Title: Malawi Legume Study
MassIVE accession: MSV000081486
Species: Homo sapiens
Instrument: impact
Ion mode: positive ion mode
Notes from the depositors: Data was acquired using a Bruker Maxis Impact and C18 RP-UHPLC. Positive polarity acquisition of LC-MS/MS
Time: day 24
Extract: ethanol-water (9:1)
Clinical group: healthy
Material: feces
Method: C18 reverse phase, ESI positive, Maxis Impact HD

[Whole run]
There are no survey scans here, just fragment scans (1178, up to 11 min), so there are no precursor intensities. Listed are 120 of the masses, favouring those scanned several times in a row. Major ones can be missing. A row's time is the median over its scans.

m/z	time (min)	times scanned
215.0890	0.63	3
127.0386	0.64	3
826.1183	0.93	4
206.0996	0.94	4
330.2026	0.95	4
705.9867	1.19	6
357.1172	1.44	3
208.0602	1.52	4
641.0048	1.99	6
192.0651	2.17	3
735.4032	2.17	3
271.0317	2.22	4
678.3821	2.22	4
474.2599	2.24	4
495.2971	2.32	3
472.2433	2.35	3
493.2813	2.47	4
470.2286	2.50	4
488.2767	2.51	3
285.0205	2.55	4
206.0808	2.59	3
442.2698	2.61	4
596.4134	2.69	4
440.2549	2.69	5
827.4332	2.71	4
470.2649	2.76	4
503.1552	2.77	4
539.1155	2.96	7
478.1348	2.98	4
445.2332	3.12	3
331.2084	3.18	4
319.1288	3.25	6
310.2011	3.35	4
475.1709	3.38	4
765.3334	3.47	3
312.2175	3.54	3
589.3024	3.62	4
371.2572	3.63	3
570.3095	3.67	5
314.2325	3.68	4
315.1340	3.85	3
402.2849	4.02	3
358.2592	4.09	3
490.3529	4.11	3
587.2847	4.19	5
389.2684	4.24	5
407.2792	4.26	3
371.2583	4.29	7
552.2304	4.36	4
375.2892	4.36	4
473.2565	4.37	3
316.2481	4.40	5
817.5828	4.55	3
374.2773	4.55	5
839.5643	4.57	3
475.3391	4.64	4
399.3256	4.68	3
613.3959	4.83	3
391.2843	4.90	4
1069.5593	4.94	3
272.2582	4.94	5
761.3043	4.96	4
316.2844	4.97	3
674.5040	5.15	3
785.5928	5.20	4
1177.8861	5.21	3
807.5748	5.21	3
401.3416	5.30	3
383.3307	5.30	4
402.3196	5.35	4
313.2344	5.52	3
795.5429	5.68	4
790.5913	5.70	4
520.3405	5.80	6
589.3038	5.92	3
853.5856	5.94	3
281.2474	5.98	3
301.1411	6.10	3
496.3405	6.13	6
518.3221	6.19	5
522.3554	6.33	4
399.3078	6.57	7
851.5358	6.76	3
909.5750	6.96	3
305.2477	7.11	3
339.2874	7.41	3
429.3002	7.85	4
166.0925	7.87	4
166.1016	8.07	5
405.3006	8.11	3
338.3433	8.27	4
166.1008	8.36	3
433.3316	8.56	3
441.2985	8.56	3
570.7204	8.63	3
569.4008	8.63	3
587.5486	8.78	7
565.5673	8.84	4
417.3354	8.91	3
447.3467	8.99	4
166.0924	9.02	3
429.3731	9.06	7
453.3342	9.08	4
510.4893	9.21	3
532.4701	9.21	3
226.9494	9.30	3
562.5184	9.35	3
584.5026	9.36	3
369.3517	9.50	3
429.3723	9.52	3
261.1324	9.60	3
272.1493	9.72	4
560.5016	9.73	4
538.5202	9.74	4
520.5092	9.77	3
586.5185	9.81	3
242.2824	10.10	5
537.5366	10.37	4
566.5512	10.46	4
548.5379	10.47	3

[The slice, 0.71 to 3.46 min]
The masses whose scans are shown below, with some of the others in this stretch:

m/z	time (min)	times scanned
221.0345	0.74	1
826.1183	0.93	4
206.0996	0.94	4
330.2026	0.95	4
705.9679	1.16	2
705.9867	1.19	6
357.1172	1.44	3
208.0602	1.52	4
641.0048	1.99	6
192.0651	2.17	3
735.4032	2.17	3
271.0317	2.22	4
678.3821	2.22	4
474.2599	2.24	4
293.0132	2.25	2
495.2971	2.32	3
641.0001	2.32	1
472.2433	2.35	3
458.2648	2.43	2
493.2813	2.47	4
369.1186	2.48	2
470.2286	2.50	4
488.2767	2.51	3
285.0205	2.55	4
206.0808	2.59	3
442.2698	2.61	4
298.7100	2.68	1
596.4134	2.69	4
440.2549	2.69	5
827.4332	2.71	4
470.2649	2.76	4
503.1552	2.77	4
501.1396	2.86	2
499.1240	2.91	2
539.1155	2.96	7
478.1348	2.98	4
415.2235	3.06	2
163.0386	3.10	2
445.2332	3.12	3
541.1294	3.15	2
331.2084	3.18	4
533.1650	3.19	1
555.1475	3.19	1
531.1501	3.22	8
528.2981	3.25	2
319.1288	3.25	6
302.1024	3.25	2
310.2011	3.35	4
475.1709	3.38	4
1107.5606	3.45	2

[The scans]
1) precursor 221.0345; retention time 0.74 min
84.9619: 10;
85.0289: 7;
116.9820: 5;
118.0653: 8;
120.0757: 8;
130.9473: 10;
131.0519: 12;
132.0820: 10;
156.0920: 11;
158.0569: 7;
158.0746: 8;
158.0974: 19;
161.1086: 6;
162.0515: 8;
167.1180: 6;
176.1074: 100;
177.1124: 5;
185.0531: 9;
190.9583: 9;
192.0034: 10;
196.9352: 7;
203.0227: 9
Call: Small ions: 85.0289 C4H5O2+.

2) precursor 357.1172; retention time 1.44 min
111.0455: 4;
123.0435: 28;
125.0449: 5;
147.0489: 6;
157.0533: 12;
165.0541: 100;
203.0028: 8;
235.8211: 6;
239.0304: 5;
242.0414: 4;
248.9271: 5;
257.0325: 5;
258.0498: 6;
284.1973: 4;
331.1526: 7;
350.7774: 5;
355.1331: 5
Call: Likely formula C16H20O9 ([M+H]+, ion C16H21O9+). A better scan would help confirm this. Estimated probability 0.71.
Candidates for C16H20O9 [M+H]+, with the chance of each:
- O=C(CCc1ccc(O)c(O)c1)OC1CC(O)(C(=O)O)CC(O)C1O 12%
- other 88%
Annotated peaks:
- m/z 165.0541 C9H9O3+
- m/z 125.0449 C3H9O5+
- m/z 123.0435 C7H7O2+

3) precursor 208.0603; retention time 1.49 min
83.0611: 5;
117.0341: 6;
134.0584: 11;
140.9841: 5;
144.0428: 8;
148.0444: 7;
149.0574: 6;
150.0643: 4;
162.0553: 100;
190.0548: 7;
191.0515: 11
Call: Likely formula C10H9NO4 ([M+H]+, ion C10H10NO4+). A better scan would help confirm this. Estimated probability 0.91.
Candidates for C10H9NO4 [M+H]+, with the chance of each:
- 2-(6-hydroxy-2-oxo-1,3-dihydroindol-3-yl)acetic acid, O=C(O)CC1C(=O)Nc2cc(O)ccc21 7%
- 2-(7-hydroxy-2-oxo-1,3-dihydroindol-3-yl)acetic acid, O=C(O)CC1C(=O)Nc2c(O)cccc21 6%
- 2-(5-hydroxy-2-oxo-1,3-dihydroindol-3-yl)acetic acid, O=C(O)CC1C(=O)Nc2ccc(O)cc21 (in silico) 4%
- other 83%
Annotated peaks:
- m/z 162.0553 C9H8NO2+
- m/z 117.0341 C8H5O+

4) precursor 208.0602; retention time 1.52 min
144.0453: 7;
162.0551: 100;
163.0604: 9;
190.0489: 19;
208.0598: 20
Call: Likely formula C10H9NO4 ([M+H]+, ion C10H10NO4+). A better scan would help confirm this. Estimated probability 0.92.
Annotated peaks:
- m/z 208.0598 C10H10NO4+ precursor
- m/z 162.0551 C9H8NO2+
- m/z 144.0453 C9H6NO+

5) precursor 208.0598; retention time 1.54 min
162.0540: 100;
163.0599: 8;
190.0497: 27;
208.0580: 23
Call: Likely formula C10H9NO4 ([M+H]+, ion C10H10NO4+). A better scan would help confirm this. Estimated probability 0.92.
Candidates for C10H9NO4 [M+H]+, with the chance of each:
- 2-(6-hydroxy-2-oxo-1,3-dihydroindol-3-yl)acetic acid, O=C(O)CC1C(=O)Nc2cc(O)ccc21 15%
- 2-(5-hydroxy-2-oxo-1,3-dihydroindol-3-yl)acetic acid, O=C(O)CC1C(=O)Nc2ccc(O)cc21 (in silico) 6%
- other 79%
Annotated peaks:
- m/z 190.0497 C10H8NO3+
- m/z 162.0540 C9H8NO2+

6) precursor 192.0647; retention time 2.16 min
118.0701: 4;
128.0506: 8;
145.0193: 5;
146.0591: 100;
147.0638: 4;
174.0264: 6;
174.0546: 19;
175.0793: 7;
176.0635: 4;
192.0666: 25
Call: Composition C10H10NO3+; not identified further. A better scan would help confirm this.

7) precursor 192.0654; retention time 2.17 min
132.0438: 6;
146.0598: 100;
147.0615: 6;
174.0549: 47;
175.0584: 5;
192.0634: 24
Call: [M+H]+ of C10H9NO3, probably (2-oxo-2,3-dihydro-1H-indol-3-yl)acetic acid, O=C(O)CC1C(O)=Nc2ccccc21. Estimated probability 0.78. Likely class: Indoles and derivatives.
Candidates for C10H9NO3 [M+H]+, with the chance of each:
- (2-oxo-2,3-dihydro-1H-indol-3-yl)acetic acid, O=C(O)CC1C(O)=Nc2ccccc21 78%
- 4-hydroxy-1,2-dihydroquinoline-2-carboxylic acid, O=C(O)C1C=C(O)c2ccccc2N1 3%
- other 19%
Annotated peaks:
- m/z 192.0634 C10H10NO3+ precursor
- m/z 174.0549 C10H8NO2+
- m/z 146.0598 C9H8NO+
- m/z 132.0438 C8H6NO+ from *C1C(O)=Nc2ccccc21

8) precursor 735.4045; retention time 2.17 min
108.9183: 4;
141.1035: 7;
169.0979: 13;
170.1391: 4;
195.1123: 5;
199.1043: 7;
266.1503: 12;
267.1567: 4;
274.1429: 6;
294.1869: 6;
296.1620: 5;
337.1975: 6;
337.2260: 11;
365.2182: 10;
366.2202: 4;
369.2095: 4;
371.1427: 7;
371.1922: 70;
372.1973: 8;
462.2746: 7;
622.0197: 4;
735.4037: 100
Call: Small ions: 169.0979 C8H13N2O2+.

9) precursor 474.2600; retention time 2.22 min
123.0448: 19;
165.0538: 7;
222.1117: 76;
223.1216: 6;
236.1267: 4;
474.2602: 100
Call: [M+H]+ of C25H35N3O6, probably Di-dihydrocaffeoyl spermidine, O=C(CCc1ccc(O)c(O)c1)NCCCCNCCCNC(=O)CCc1ccc(O)c(O)c1. Estimated probability 0.78. Likely class: Phenols.
Candidates for C25H35N3O6 [M+H]+, with the chance of each:
- Di-dihydrocaffeoyl spermidine, O=C(CCc1ccc(O)c(O)c1)NCCCCNCCCNC(=O)CCc1ccc(O)c(O)c1 78%
- NCCCCN(CCCNC(=O)CCc1ccc(O)c(O)c1)C(=O)CCc1ccc(O)c(O)c1 6%
- NCCCNCCCCN(C(=O)CCc1ccc(O)c(O)c1)C(=O)CCc1ccc(O)c(O)c1 3%
- NCCCN(CCCCNC(=O)CCc1ccc(O)c(O)c1)C(=O)CCc1ccc(O)c(O)c1 3%
- other 10%
Annotated peaks:
- m/z 474.2602 C25H36N3O6+ precursor
- m/z 222.1117 C12H16NO3+ from *CCCNC(=O)CCc1ccc(O)c(O)c1
- m/z 165.0538 C9H9O3+ from *C(=O)CCc1ccc(O)c(O)c1
- m/z 123.0448 C7H7O2+ from *Cc1ccc(O)c(O)c1

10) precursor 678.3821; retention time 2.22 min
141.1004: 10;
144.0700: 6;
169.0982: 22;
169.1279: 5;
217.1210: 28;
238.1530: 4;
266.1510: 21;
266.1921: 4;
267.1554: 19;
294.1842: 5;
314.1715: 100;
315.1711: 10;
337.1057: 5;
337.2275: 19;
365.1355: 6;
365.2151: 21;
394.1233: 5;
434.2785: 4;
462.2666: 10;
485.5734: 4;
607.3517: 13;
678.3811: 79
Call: Likely formula C32H51N7O9 ([M+H]+, ion C32H52N7O9+). Estimated probability 0.92. Likely class: Polypeptides. A better scan would help confirm this.
Candidates for C32H51N7O9 [M+H]+, with the chance of each:
- CC(N)C(=O)N1CCCC1C(=O)N1CCCC1C(=O)NC(C(=O)N1CCCC1C(=O)N1CCCC1C(=O)NC(C(=O)O)C(C)O)C(C)C (in silico) 18%
- other 82%
Annotated peaks:
- m/z 678.3811 C32H52N7O9+ precursor
- m/z 462.2666 C18H36N7O7+
- m/z 365.2151 C13H29N6O6+
- m/z 337.2275 C22H29N2O+
- m/z 315.1711 C18H23N2O3+
- m/z 267.1554 C10H23N2O6+
- m/z 217.1210 C12H15N3O+•
- m/z 169.0982 C8H13N2O2+

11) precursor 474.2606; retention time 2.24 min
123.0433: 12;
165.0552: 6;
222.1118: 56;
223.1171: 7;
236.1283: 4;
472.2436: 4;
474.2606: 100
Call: [M+H]+ of C25H35N3O6, probably Di-dihydrocaffeoyl spermidine, O=C(CCc1ccc(O)c(O)c1)NCCCCNCCCNC(=O)CCc1ccc(O)c(O)c1. Estimated probability 0.80.
Candidates for C25H35N3O6 [M+H]+, with the chance of each:
- Di-dihydrocaffeoyl spermidine, O=C(CCc1ccc(O)c(O)c1)NCCCCNCCCNC(=O)CCc1ccc(O)c(O)c1 80%
- NCCCCN(CCCNC(=O)CCc1ccc(O)c(O)c1)C(=O)CCc1ccc(O)c(O)c1 6%
- NCCCNCCCCN(C(=O)CCc1ccc(O)c(O)c1)C(=O)CCc1ccc(O)c(O)c1 3%
- NCCCN(CCCCNC(=O)CCc1ccc(O)c(O)c1)C(=O)CCc1ccc(O)c(O)c1 3%
- other 8%
Annotated peaks:
- m/z 474.2606 C25H36N3O6+ precursor
- m/z 236.1283 C13H18NO3+ from *CCCCNC(=O)CCc1ccc(O)c(O)c1
- m/z 222.1118 C12H16NO3+ from *CCCNC(=O)CCc1ccc(O)c(O)c1
- m/z 165.0552 C9H9O3+ from *C(=O)CCc1ccc(O)c(O)c1
- m/z 123.0433 C7H7O2+ from *Cc1ccc(O)c(O)c1

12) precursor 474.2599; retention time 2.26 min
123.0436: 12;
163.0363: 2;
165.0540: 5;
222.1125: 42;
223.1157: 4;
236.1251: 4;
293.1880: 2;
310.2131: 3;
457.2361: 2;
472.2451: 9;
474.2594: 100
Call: [M+H]+ of C25H35N3O6, probably Di-dihydrocaffeoyl spermidine, O=C(CCc1ccc(O)c(O)c1)NCCCCNCCCNC(=O)CCc1ccc(O)c(O)c1. Estimated probability 0.79. Likely class: Phenols.
Candidates for C25H35N3O6 [M+H]+, with the chance of each:
- Di-dihydrocaffeoyl spermidine, O=C(CCc1ccc(O)c(O)c1)NCCCCNCCCNC(=O)CCc1ccc(O)c(O)c1 79%
- NCCCCN(CCCNC(=O)CCc1ccc(O)c(O)c1)C(=O)CCc1ccc(O)c(O)c1 6%
- NCCCNCCCCN(C(=O)CCc1ccc(O)c(O)c1)C(=O)CCc1ccc(O)c(O)c1 3%
- NCCCN(CCCCNC(=O)CCc1ccc(O)c(O)c1)C(=O)CCc1ccc(O)c(O)c1 3%
- other 9%
Annotated peaks:
- m/z 474.2594 C25H36N3O6+ precursor
- m/z 310.2131 C16H28N3O3+
- m/z 236.1251 C8H18N3O5+
- m/z 222.1125 C12H16NO3+ from *CCCNC(=O)CCc1ccc(O)c(O)c1
- m/z 165.0540 C9H9O3+ from *C(=O)CCc1ccc(O)c(O)c1
- m/z 123.0436 C7H7O2+ from *Cc1ccc(O)c(O)c1

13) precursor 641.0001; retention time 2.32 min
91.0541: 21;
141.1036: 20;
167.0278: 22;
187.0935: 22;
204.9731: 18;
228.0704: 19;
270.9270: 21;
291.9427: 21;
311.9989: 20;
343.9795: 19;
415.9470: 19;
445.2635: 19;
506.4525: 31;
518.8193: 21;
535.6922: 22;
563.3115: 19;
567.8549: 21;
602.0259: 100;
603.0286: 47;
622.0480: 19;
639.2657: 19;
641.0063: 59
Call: Small ions: 91.0541 C7H7+.

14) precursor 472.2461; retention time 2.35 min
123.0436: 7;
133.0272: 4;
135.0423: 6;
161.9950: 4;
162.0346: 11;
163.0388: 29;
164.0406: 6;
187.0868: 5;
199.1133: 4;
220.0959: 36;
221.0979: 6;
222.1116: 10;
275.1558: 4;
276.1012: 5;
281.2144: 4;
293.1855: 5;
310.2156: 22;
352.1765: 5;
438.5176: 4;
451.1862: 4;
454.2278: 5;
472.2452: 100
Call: Tentative composition C25H34N3O6+. A better scan would help confirm this. Estimated probability 0.82.
Candidates for C25H33N3O6 [M+H]+, with the chance of each:
- O=C(C=Cc1ccc(O)c(O)c1)NCCCNCCCCNC(=O)CCc1ccc(O)c(O)c1 31%
- O=C(C=Cc1ccc(O)c(O)c1)NCCCCNCCCNC(=O)CCc1ccc(O)c(O)c1 5%
- other 64%
Annotated peaks:
- m/z 472.2452 C25H34N3O6+ precursor
- m/z 352.1765 C18H26NO6+
- m/z 310.2156 C21H28NO+
- m/z 293.1855 C16H25N2O3+
- m/z 281.2144 C20H27N+•
- m/z 222.1116 C12H16NO3+
- m/z 187.0868 C11H11N2O+
- m/z 163.0388 C9H7O3+
- m/z 135.0423 C6H5N3O+•
- m/z 123.0436 C7H7O2+

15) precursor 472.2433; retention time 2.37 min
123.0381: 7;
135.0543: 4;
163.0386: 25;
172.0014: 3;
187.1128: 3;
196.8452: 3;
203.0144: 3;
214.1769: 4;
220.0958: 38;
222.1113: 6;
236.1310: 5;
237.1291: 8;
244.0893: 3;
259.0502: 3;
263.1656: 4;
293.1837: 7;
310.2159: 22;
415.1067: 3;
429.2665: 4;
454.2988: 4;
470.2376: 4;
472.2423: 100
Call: Likely formula C25H33N3O6 ([M+H]+, ion C25H34N3O6+).

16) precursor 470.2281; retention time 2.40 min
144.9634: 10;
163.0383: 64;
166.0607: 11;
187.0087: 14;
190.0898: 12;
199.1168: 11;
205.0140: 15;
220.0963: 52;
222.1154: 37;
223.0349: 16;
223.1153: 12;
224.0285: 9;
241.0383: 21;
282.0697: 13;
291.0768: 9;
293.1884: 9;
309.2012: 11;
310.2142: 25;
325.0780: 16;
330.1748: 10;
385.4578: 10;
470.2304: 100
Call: [M+H]+ of C25H31N3O6; a weak lead is Di-caffeoyl-spermidine, O=C(C=Cc1ccc(O)c(O)c1)NCCCCNCCCNC(=O)C=Cc1ccc(O)c(O)c1 or something close to it.

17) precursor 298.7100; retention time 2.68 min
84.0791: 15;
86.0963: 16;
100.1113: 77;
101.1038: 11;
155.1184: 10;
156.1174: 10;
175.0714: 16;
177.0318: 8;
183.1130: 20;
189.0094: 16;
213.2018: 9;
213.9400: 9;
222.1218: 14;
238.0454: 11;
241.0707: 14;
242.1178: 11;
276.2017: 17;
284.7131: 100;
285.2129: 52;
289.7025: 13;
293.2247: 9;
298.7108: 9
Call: Small ions: 86.0963 C5H12N+.

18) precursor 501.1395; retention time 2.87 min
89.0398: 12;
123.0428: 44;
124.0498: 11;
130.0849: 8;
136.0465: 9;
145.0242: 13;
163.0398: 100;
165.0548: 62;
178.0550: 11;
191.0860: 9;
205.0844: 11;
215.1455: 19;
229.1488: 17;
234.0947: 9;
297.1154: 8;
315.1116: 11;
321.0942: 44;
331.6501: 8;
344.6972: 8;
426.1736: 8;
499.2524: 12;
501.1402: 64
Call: Composition C25H25O11+; not identified further.

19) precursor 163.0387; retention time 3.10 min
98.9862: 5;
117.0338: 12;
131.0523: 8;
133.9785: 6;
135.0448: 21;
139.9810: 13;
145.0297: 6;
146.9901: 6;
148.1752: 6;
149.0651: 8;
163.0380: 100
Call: Composition C9H7O3+; not identified further.

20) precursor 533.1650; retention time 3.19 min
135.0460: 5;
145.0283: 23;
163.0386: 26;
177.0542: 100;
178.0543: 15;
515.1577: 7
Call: Likely formula C26H28O12 ([M+H]+, ion C26H29O12+). A better scan would help confirm this. Estimated probability 0.73.
Annotated peaks:
- m/z 177.0542 C10H9O3+
- m/z 163.0386 C9H7O3+
- m/z 145.0283 C9H5O2+

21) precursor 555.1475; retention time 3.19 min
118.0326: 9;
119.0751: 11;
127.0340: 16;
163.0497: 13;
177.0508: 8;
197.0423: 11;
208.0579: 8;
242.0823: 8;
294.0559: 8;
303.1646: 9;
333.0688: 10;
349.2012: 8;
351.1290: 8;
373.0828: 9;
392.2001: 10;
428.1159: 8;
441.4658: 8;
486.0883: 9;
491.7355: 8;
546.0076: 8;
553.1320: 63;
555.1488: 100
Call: Comes out with scan 20, and the two masses fit one molecule, C26H28O12, as [M+H]+ there and [M+Na]+ here. The ion is then C26H28NaO12+.

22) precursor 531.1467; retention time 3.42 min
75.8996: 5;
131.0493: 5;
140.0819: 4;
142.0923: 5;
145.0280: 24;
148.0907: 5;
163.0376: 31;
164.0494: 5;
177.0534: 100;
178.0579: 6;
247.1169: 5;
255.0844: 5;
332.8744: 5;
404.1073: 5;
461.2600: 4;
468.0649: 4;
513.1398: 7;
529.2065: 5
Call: Tentative composition C24H28NaO12+. A better scan would help confirm this.

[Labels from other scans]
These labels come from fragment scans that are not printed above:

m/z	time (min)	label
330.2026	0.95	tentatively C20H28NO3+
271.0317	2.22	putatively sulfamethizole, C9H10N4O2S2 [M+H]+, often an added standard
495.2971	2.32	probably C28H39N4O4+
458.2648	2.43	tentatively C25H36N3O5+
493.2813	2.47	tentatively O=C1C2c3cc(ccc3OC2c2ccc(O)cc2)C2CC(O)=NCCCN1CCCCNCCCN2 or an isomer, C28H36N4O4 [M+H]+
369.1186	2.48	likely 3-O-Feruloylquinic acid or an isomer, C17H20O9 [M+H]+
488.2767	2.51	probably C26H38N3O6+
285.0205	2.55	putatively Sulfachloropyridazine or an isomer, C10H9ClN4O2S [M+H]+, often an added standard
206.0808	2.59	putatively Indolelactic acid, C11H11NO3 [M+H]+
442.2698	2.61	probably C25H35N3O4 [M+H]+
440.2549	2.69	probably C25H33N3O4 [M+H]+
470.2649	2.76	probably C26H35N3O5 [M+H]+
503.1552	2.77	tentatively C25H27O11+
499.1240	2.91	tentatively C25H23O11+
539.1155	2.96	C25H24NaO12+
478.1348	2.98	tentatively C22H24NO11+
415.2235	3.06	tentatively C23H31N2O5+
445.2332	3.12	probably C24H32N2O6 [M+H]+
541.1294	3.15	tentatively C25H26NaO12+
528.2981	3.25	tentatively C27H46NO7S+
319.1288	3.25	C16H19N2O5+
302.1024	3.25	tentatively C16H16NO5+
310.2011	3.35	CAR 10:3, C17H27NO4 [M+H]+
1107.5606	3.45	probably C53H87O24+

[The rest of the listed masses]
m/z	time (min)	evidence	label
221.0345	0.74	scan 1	no label
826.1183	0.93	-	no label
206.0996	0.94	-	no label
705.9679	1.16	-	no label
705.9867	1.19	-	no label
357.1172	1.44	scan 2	probably C16H20O9 [M+H]+
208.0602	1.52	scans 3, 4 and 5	probably C10H9NO4 [M+H]+
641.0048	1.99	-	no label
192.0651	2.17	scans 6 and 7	likely (2-oxo-2,3-dihydro-1H-indol-3-yl)acetic acid, C10H9NO3 [M+H]+
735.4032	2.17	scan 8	no label
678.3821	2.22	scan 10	probably C32H51N7O9 [M+H]+
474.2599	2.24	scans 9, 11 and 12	likely Di-dihydrocaffeoyl spermidine, C25H35N3O6 [M+H]+
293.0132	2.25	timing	probably [M+Na]+ of the molecule that gives 271.0317 (putatively sulfamethizole), often an added standard
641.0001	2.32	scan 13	no label
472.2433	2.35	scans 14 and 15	probably C25H33N3O6 [M+H]+
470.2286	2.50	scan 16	tentatively Di-caffeoyl-spermidine or an isomer, C25H31N3O6 [M+H]+
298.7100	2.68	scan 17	no label
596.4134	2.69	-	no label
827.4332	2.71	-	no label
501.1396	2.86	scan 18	probably C25H25O11+
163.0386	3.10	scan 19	probably C9H7O3+
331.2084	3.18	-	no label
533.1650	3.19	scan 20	probably C26H28O12 [M+H]+
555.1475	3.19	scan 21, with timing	probably [M+Na]+ of the molecule that gives 533.1650 (C26H28O12)
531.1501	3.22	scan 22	tentatively C24H28NaO12+
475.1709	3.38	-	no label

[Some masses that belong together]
- At 2.22 min, 2 masses probably come from one molecule, putatively sulfamethizole (C9H10N4O2S2), often an added standard: 271.0317 [M+H]+ and 293.0132 [M+Na]+.
- At 3.19 min, 2 masses probably come from one molecule, C26H28O12: 533.1650 [M+H]+ and 555.1475 [M+Na]+.